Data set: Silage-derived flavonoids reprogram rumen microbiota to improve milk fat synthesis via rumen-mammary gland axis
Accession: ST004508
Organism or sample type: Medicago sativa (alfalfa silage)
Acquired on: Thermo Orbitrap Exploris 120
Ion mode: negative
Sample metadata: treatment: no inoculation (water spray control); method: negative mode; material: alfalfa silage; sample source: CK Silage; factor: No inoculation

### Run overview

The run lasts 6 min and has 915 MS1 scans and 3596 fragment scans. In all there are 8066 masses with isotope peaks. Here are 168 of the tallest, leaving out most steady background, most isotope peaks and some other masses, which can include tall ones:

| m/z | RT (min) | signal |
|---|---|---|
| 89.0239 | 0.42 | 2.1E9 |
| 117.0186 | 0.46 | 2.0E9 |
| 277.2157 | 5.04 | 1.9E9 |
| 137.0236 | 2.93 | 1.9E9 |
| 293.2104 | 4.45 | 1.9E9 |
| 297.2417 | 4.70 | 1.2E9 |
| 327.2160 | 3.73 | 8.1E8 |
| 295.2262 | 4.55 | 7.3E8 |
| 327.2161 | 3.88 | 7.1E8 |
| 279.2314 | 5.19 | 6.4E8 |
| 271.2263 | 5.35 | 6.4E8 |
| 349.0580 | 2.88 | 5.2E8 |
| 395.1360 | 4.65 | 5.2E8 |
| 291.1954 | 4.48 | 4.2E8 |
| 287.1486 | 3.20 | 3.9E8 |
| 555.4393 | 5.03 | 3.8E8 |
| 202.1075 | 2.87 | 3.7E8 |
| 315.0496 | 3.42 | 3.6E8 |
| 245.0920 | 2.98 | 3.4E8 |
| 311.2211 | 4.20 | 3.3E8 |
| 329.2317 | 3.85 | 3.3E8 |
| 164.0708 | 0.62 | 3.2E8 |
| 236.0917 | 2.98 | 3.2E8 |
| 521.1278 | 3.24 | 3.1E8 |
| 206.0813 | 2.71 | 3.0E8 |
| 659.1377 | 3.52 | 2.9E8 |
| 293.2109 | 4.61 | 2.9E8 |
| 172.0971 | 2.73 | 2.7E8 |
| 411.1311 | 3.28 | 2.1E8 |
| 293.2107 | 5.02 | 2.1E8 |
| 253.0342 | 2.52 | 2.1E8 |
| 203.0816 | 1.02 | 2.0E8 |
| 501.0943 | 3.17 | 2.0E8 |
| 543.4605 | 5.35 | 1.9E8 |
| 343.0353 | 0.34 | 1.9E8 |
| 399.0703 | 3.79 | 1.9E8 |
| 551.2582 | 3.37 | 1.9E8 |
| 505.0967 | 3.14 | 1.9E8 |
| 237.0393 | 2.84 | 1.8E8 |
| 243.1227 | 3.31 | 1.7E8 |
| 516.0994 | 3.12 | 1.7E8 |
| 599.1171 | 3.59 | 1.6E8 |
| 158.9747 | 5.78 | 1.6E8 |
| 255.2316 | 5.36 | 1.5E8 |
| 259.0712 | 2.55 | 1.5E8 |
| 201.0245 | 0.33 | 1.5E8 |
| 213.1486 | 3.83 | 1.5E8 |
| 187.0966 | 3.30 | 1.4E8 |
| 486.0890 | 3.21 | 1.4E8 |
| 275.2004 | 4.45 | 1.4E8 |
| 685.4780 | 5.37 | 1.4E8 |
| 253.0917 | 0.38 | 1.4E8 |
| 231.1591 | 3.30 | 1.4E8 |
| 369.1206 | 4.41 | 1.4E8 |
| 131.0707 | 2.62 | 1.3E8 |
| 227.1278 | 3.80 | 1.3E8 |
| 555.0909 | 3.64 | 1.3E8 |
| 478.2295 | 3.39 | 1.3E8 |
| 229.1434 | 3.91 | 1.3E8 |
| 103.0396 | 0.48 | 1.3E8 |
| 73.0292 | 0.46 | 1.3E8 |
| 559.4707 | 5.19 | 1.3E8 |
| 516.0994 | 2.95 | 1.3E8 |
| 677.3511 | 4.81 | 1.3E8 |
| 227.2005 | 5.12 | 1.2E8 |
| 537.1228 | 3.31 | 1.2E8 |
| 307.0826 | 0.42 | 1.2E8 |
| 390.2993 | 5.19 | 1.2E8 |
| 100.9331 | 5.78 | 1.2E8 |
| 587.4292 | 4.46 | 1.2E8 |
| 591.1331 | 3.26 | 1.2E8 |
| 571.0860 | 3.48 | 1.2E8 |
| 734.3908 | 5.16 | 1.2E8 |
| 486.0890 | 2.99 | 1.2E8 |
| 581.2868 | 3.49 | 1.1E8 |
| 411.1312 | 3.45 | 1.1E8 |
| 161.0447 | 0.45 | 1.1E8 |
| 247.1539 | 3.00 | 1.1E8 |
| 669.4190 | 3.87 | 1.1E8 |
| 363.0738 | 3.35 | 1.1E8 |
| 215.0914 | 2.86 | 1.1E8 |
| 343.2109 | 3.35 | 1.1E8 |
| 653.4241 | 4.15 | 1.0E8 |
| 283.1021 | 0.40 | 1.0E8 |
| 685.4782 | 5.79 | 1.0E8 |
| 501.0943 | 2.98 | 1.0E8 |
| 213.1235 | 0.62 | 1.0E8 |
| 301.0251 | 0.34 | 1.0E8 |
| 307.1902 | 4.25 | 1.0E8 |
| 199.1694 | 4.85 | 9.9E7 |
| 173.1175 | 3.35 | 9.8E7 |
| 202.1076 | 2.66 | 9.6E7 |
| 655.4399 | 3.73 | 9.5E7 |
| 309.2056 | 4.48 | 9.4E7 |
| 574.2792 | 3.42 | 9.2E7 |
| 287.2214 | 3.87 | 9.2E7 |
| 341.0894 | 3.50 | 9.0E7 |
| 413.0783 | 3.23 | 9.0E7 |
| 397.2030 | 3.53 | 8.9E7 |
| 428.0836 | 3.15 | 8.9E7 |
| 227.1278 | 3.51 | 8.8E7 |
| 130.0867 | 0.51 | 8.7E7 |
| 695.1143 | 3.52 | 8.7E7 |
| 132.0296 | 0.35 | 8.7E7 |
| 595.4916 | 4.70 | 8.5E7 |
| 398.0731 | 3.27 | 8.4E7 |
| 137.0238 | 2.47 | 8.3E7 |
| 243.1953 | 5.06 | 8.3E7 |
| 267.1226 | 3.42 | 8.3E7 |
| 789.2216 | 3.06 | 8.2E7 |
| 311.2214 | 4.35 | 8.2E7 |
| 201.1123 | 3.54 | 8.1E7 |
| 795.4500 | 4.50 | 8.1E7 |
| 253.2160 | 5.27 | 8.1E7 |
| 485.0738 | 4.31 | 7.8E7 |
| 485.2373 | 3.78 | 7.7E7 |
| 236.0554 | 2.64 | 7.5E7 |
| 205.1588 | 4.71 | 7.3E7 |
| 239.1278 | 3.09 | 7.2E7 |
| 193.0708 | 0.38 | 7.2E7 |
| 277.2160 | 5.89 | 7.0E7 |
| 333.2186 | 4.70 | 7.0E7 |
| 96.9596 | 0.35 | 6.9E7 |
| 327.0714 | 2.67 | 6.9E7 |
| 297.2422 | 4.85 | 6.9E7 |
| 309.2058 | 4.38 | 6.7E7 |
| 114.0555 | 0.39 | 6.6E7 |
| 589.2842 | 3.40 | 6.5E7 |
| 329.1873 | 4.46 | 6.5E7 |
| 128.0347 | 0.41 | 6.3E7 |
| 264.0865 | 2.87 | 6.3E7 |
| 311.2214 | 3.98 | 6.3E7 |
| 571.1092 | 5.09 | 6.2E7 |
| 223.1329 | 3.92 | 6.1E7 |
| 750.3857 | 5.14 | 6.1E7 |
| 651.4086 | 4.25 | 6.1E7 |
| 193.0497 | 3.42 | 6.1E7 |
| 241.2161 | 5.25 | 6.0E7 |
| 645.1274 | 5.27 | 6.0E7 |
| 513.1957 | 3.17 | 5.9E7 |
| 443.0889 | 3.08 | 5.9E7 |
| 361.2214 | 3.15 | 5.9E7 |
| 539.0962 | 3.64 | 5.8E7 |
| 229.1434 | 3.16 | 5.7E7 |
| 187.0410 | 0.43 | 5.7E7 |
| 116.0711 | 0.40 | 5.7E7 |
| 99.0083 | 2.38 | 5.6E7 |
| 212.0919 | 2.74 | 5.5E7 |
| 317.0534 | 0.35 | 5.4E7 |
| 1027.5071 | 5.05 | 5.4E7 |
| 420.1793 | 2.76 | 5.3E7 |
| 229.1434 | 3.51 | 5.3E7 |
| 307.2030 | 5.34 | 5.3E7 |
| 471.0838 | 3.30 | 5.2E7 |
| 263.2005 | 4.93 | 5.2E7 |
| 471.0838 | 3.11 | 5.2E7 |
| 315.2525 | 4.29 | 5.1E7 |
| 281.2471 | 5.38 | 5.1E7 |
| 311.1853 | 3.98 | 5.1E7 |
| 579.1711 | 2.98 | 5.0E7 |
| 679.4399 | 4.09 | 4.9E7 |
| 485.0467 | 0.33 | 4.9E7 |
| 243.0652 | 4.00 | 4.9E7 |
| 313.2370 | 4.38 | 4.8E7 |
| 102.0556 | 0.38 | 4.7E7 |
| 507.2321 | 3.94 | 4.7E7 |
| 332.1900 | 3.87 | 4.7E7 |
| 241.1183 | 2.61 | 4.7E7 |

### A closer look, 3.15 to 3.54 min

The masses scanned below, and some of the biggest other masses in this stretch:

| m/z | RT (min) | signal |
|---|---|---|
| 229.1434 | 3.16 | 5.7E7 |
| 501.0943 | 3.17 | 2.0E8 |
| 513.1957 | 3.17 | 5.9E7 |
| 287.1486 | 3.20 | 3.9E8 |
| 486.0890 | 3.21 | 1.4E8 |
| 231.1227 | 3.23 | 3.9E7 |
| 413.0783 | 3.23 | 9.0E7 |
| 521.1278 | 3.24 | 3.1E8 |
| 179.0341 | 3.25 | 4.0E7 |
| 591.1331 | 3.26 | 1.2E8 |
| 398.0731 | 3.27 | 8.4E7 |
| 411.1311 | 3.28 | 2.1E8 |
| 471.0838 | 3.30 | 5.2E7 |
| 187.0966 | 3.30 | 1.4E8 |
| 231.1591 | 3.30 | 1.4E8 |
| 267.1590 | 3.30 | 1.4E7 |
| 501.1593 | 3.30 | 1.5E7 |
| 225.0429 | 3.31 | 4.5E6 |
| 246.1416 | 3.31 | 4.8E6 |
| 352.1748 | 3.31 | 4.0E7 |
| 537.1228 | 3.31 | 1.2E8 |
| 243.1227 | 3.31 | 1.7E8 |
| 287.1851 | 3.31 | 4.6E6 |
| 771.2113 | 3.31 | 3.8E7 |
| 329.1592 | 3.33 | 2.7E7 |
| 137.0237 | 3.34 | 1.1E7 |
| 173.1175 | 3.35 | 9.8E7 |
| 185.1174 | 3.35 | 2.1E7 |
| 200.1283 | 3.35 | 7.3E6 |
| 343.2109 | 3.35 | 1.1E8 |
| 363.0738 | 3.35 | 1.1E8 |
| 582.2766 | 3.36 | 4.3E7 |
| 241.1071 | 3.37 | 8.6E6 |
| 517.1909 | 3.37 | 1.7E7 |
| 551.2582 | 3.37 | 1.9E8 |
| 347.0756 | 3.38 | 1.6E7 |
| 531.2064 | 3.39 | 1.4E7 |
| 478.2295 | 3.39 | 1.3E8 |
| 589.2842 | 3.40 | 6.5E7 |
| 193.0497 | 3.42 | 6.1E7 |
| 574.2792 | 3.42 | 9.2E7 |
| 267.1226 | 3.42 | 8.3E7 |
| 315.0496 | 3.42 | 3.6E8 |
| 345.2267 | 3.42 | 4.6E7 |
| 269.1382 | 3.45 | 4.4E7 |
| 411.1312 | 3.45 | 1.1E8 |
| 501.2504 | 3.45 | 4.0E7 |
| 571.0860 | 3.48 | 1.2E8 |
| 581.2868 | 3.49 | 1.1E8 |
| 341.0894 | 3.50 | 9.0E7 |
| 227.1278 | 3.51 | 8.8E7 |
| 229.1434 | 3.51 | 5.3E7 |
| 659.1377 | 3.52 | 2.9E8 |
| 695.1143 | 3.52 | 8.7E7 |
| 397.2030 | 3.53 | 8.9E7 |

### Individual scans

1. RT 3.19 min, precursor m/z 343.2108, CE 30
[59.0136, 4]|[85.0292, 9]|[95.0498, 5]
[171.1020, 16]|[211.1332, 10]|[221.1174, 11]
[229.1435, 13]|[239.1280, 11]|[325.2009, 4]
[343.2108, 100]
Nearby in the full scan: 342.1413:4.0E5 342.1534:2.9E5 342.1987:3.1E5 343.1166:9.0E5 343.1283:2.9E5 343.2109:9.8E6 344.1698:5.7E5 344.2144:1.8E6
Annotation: The ion is C18H31O6-. Estimated probability 1.00.
Peaks: 59.0136 C2H3O2-; 85.0292 C4H5O2-; 95.0498 C6H7O-; 171.1020 C9H15O3-; 211.1332 C12H19O3-; 229.1435 C12H21O4-; 239.1280 C13H19O4-; 325.2009 C18H29O5- loss of H2O; 343.2108 C18H31O6- precursor

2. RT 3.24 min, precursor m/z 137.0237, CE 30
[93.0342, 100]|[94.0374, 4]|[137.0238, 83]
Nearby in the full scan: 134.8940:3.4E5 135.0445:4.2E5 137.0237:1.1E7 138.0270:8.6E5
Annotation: Likely formula C7H6O3 ([M-H]-, ion C7H5O3-). Estimated probability 0.99.
Peaks: 93.0342 C6H5O- loss of CO2; 137.0238 C7H5O3- precursor
Candidates for C7H6O3 [M-H]-, with the chance of each: Salicylic acid, O=C(O)c1ccccc1O: 0.26; 4-Hydroxybenzoic acid, O=C(O)c1ccc(O)cc1: 0.18; O=C(O)C1=CC(=CO)C=C1: 0.05; other: 0.51

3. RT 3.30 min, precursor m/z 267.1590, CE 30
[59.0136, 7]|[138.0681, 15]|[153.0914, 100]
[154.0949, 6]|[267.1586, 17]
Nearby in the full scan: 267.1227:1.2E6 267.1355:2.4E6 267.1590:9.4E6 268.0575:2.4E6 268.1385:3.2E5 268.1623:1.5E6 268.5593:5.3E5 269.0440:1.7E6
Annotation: Likely formula C15H24O4 ([M-H]-, ion C15H23O4-). Estimated probability 0.96.
Peaks: 59.0136 C2H3O2-; 138.0681 C8H10O2-•; 153.0914 C9H13O2-; 267.1586 C15H23O4- precursor
Candidates for C15H24O4 [M-H]-, with the chance of each: CC1=CC(=O)CC(C)(C)C1(O)CCC(C)CC(=O)O: 0.16; other: 0.84

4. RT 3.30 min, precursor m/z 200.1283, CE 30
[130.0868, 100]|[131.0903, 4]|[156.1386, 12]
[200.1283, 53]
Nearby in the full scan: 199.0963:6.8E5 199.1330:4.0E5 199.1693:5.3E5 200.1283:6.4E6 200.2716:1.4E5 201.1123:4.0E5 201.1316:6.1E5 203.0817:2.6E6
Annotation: Likely formula C10H19NO3 ([M-H]-, ion C10H18NO3-). Estimated probability 0.99. Likely class: Carboxylic acids and derivatives.
Peaks: 130.0868 C6H12NO2- loss of C4H6O; 156.1386 C9H18NO- loss of CO2; 200.1283 C10H18NO3- precursor
Candidates for C10H19NO3 [M-H]-, with the chance of each: C4:0 N-Acyl Leucine, CCCC(=O)NC(CC(C)C)C(=O)O: 0.19; N-butyryl-isoleucine, CCCC(=O)NC(C(=O)O)C(C)CC: 0.03; other: 0.78

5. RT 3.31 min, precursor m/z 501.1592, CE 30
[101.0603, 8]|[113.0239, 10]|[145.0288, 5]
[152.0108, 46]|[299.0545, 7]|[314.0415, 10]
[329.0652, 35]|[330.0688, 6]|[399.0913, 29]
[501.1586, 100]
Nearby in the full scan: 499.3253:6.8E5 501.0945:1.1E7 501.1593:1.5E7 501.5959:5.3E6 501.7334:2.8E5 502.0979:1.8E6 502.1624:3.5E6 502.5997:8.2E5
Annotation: Likely formula C22H30O13 ([M-H]-, ion C22H29O13-). Estimated probability 0.94.
Peaks: 101.0603 C5H9O2-; 113.0239 C5H5O3-; 145.0288 C9H5O2-; 152.0108 C7H4O4-•; 399.0913 C17H19O11-; 501.1586 C22H29O13- precursor
Candidates for C22H30O13 [M-H]-, with the chance of each: CCC(C)C(=O)OCC1(O)COC(OC2C(Oc3ccc(O)c(C(=O)O)c3)OCC(O)C2O)C1O (in silico): 0.08; CC(C)CC(=O)OCC1(O)COC(OC2C(Oc3ccc(O)c(C(=O)O)c3)OCC(O)C2O)C1O (in silico): 0.04; other: 0.88

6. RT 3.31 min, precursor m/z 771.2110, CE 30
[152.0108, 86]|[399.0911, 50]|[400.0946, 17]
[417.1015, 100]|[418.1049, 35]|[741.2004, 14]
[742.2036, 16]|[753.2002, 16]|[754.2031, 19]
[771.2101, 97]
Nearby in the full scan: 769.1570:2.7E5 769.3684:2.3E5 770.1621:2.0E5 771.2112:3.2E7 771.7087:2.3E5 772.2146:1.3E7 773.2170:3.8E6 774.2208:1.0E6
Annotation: Likely formula C37H40O18 ([M-H]-, ion C37H39O18-). Estimated probability 0.96.
Peaks: 152.0108 C7H4O4-•; 399.0911 C17H19O11-; 417.1015 C17H21O12-; 741.2004 C36H37O17- loss of CH2O; 753.2002 C37H37O17- loss of H2O; 771.2101 C37H39O18- precursor
Candidates for C37H40O18 [M-H]-, with the chance of each: COc1cc(C2Oc3c(OC)cc(C=CC(=O)OCC4(O)COC(OC5C(Oc6ccc(O)c(C(=O)O)c6)OCC(O)C5O)C4O)cc3C2CO)ccc1O (in silico): 0.19; other: 0.81

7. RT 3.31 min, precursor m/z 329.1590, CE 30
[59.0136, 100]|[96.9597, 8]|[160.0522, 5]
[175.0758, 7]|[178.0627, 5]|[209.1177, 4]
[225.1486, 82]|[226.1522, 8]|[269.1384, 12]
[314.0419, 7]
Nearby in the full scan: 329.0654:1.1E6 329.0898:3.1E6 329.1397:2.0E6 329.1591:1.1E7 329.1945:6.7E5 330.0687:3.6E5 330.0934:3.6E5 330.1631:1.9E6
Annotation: The ion is C16H25O7-. Estimated probability 1.00.
Peaks: 59.0136 C2H3O2-; 175.0758 C11H11O2-; 225.1486 C13H21O3-; 269.1384 C14H21O5- loss of C2H4O2

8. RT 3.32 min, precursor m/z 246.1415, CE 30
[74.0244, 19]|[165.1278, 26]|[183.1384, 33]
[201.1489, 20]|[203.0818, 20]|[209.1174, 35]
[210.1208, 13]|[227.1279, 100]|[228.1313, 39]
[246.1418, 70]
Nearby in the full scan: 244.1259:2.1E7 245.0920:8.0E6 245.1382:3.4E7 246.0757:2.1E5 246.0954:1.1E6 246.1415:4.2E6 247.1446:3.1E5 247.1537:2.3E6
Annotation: Tentatively 3-hydroxydodecanedioic acid, O=C(O)CCCCCCCCC(O)CC(=O)O or a related isomer (C12H22O5, [M-H]-). Estimated probability 0.62. Likely class: Hydroxy acids and derivatives. What was isolated is the M+1 isotope of that ion.

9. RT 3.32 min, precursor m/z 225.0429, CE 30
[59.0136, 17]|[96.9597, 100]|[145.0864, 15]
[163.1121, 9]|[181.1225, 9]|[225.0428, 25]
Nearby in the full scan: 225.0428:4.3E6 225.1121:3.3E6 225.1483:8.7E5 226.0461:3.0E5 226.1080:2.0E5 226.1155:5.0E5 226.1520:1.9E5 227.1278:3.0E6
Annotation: Likely formula C7H14O6S ([M-H]-, ion C7H13O6S-). Estimated probability 0.99.
Peaks: 59.0136 C2H3O2-; 96.9597 HO4S-; 145.0864 C7H13O3- loss of SO3; 225.0428 C7H13O6S- precursor

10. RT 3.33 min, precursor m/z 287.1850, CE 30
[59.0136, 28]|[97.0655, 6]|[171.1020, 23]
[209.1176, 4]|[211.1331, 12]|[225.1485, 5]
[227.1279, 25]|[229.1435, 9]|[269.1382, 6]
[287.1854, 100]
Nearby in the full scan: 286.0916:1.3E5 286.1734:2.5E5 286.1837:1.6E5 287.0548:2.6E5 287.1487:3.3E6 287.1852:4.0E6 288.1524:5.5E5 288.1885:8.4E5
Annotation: Likely formula C15H28O5 ([M-H]-, ion C15H27O5-). Estimated probability 0.98.
Peaks: 59.0136 C2H3O2-; 97.0655 C6H9O-; 171.1020 C9H15O3-; 209.1176 C12H17O3-; 211.1331 C12H19O3- loss of C3H8O2; 225.1485 C13H21O3- loss of C2H6O2; 227.1279 C12H19O4- loss of C3H8O; 229.1435 C12H21O4- loss of C3H6O; 287.1854 C15H27O5- precursor

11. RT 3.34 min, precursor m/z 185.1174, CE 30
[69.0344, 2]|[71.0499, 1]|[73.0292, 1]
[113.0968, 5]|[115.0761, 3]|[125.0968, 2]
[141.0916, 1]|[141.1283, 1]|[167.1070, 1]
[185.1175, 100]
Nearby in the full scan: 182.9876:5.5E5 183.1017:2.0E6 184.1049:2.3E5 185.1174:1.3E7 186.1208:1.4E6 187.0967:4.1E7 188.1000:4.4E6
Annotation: The ion is C10H17O3-. Estimated probability 1.00.
Peaks: 69.0344 C4H5O-; 71.0499 C4H7O-; 73.0292 C3H5O2-; 113.0968 C7H13O- loss of C3H4O2; 115.0761 C6H11O2- loss of C4H6O; 125.0968 C8H13O- loss of C2H4O2; 141.0916 C8H13O2- loss of C2H4O; 141.1283 C9H17O- loss of CO2; 167.1070 C10H15O2- loss of H2O; 185.1175 C10H17O3- precursor

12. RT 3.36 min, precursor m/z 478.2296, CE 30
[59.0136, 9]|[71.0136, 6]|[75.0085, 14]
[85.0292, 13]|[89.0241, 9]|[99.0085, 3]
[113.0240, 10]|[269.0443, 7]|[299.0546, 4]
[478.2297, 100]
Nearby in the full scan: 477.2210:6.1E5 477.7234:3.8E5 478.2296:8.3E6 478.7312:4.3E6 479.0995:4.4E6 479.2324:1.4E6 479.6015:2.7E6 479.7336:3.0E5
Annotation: Reads as multiply charged ion. This ion alone may not settle the call. Estimated probability 0.90.

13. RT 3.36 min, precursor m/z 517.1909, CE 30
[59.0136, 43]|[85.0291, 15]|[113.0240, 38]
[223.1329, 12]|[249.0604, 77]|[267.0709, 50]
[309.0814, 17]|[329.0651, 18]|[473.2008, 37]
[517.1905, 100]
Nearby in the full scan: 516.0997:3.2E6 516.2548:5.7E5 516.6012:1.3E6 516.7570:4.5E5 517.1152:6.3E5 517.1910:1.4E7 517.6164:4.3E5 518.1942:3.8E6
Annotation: Likely formula C23H34O13 ([M-H]-, ion C23H33O13-). Estimated probability 0.97.
Peaks: 59.0136 C2H3O2-; 85.0291 C4H5O2-; 113.0240 C5H5O3-; 223.1329 C13H19O3-; 249.0604 C9H13O8-; 267.0709 C9H15O9-; 309.0814 C11H17O10-; 473.2008 C22H33O11- loss of CO2; 517.1905 C23H33O13- precursor

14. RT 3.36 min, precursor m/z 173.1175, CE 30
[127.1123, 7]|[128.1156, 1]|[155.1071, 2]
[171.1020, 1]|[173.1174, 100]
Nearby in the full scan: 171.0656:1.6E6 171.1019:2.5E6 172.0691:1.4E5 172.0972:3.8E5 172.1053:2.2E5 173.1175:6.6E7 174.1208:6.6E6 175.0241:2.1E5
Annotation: The ion is C9H17O3-. Estimated probability 1.00.
Peaks: 127.1123 C8H15O- loss of CH2O2; 155.1071 C9H15O2- loss of H2O; 173.1174 C9H17O3- precursor

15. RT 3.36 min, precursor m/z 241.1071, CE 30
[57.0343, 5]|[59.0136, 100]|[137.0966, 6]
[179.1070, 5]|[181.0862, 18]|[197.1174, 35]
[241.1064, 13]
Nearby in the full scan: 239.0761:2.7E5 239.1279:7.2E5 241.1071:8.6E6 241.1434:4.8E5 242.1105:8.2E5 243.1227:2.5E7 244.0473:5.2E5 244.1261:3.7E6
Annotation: The ion is C12H17O5-. Estimated probability 1.00.
Peaks: 57.0343 C3H5O-; 59.0136 C2H3O2-; 137.0966 C9H13O-; 179.1070 C11H15O2- loss of CH2O3; 181.0862 C10H13O3- loss of C2H4O2; 197.1174 C11H17O3- loss of CO2; 241.1064 C12H17O5- precursor

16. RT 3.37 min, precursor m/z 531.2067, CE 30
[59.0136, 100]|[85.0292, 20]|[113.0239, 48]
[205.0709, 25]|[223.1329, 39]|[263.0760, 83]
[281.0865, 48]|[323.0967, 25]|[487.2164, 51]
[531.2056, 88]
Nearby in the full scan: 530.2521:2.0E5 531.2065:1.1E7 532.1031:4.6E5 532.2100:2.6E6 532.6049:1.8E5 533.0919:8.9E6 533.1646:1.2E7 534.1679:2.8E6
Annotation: Likely formula C24H36O13 ([M-H]-, ion C24H35O13-). Estimated probability 0.98.
Peaks: 59.0136 C2H3O2-; 85.0292 C4H5O2-; 113.0239 C5H5O3-; 205.0709 C8H13O6-; 223.1329 C13H19O3-; 263.0760 C10H15O8-; 281.0865 C10H17O9-; 323.0967 C12H19O10-; 487.2164 C23H35O11- loss of CO2; 531.2056 C24H35O13- precursor

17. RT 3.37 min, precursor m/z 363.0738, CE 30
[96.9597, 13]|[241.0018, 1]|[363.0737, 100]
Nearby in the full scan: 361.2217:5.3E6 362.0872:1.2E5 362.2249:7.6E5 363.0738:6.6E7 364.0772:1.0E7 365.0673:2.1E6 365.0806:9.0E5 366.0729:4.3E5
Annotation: Likely formula C14H20O9S ([M-H]-, ion C14H19O9S-). Estimated probability 0.99.
Peaks: 96.9597 HO4S-; 241.0018 C6H9O8S-; 363.0737 C14H19O9S- precursor
Candidates for C14H20O9S [M-H]-, with the chance of each: CC(OC1OC(COS(=O)(=O)O)C(O)C(O)C1O)c1ccccc1 (in silico): 0.07; O=S(=O)(O)OCC1OC(OCCc2ccccc2)C(O)C(O)C1O (in silico): 0.04; CC(OC1OC(CO)C(OS(=O)(=O)O)C(O)C1O)c1ccccc1 (in silico): 0.03; other: 0.86

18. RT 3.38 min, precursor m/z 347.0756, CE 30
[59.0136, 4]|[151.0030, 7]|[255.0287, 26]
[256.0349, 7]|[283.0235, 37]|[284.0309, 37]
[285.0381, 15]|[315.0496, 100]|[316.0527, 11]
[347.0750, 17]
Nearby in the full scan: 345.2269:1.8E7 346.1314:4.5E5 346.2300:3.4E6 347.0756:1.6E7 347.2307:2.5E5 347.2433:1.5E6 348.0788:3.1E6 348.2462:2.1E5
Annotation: Likely formula C17H16O8 ([M-H]-, ion C17H15O8-). Estimated probability 0.99.
Peaks: 284.0309 C15H8O6-•; 315.0496 C16H11O7- loss of CH4O; 347.0750 C17H15O8- precursor
Candidates for C17H16O8 [M-H]-, with the chance of each: COC1(O)C(=O)c2c(O)cc(O)cc2OC1(OC)c1ccc(O)cc1 (in silico): 0.19; other: 0.81

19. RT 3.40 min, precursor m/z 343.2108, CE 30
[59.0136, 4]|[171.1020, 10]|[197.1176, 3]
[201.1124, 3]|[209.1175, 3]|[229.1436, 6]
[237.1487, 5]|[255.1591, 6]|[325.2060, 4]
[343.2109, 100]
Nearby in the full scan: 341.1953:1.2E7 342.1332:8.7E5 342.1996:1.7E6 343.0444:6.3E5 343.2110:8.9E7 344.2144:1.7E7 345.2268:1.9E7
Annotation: The ion is C18H31O6-. Estimated probability 1.00.
Peaks: 59.0136 C2H3O2-; 171.1020 C9H15O3-; 197.1176 C11H17O3-; 201.1124 C10H17O4-; 209.1175 C12H17O3-; 229.1436 C12H21O4-; 237.1487 C14H21O3-; 255.1591 C14H23O4- loss of C4H8O2; 343.2109 C18H31O6- precursor

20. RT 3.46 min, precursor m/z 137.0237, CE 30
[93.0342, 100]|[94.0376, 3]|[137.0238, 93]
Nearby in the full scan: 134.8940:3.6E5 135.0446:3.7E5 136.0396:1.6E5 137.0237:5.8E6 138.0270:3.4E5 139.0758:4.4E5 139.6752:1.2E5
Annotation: [M-H]- of C7H6O3; best candidate, uncertain: Salicylic acid, O=C(O)c1ccccc1O. Estimated probability 0.52.
Peaks: 93.0342 C6H5O- loss of CO2; 137.0238 C7H5O3- precursor
Candidates for C7H6O3 [M-H]-, with the chance of each: Salicylic acid, O=C(O)c1ccccc1O: 0.52; 4-Hydroxybenzoic acid, O=C(O)c1ccc(O)cc1: 0.18; O=C(O)C1=CC(=CO)C=C1: 0.05; other: 0.25

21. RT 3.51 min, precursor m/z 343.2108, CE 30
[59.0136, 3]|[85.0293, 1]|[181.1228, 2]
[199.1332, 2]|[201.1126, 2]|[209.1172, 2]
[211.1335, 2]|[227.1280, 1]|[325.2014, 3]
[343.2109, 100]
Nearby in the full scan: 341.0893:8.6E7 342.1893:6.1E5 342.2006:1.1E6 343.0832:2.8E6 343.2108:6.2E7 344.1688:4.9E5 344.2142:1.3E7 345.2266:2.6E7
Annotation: The ion is C18H31O6-. Estimated probability 1.00.
Peaks: 59.0136 C2H3O2-; 85.0293 C4H5O2-; 181.1228 C11H17O2-; 199.1332 C11H19O3-; 201.1126 C10H17O4-; 209.1172 C12H17O3-; 211.1335 C12H19O3-; 227.1280 C12H19O4-; 325.2014 C18H29O5- loss of H2O; 343.2109 C18H31O6- precursor

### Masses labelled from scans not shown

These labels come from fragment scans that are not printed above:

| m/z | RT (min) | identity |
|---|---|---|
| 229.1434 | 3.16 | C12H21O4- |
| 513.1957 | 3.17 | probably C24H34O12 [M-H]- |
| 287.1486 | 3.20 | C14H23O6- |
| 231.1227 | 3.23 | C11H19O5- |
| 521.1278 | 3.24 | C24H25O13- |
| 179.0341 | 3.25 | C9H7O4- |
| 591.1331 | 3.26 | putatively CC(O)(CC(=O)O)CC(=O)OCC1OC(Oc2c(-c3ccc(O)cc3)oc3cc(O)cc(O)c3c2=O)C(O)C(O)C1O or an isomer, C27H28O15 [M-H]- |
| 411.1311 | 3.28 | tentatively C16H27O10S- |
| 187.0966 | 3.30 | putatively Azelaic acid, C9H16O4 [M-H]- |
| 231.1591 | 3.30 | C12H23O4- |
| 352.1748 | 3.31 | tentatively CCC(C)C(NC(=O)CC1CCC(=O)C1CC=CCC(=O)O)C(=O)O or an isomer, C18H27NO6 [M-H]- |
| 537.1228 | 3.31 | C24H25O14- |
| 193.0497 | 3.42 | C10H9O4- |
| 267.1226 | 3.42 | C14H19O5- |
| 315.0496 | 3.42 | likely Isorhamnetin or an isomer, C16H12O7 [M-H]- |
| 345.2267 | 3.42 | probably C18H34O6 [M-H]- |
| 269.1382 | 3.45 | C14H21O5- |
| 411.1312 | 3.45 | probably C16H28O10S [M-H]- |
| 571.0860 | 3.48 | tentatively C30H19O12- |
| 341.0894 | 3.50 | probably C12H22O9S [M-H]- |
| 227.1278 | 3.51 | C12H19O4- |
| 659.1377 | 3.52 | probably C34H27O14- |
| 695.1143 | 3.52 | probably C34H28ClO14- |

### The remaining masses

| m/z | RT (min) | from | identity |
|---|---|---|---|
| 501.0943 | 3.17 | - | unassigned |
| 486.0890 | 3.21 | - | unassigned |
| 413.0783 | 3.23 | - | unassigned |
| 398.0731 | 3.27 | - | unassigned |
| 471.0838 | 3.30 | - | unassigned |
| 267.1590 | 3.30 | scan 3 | probably C15H24O4 [M-H]- |
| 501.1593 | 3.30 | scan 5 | probably C22H30O13 [M-H]- |
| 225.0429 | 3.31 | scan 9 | probably C7H14O6S [M-H]- |
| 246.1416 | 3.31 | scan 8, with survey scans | probably an isotope peak of 245.1382 |
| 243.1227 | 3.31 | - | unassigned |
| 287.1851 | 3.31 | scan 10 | probably C15H28O5 [M-H]- |
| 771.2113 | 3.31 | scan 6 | probably C37H40O18 [M-H]- |
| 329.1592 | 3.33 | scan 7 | C16H25O7- |
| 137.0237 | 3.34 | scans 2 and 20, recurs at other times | tentatively Salicylic acid, C7H6O3 [M-H]- (perhaps background, or a peak's tail) |
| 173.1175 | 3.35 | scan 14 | C9H17O3- |
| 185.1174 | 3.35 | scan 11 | C10H17O3- |
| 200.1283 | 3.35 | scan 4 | probably C10H19NO3 [M-H]- |
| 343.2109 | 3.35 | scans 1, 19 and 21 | C18H31O6- |
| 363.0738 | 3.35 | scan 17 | probably C14H20O9S [M-H]- |
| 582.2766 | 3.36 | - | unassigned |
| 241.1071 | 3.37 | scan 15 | C12H17O5- |
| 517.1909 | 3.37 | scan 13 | probably C23H34O13 [M-H]- |
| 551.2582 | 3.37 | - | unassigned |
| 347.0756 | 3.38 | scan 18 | probably C17H16O8 [M-H]- |
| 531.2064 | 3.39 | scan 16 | probably C24H36O13 [M-H]- |
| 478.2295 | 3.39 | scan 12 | probably a multiply charged ion |
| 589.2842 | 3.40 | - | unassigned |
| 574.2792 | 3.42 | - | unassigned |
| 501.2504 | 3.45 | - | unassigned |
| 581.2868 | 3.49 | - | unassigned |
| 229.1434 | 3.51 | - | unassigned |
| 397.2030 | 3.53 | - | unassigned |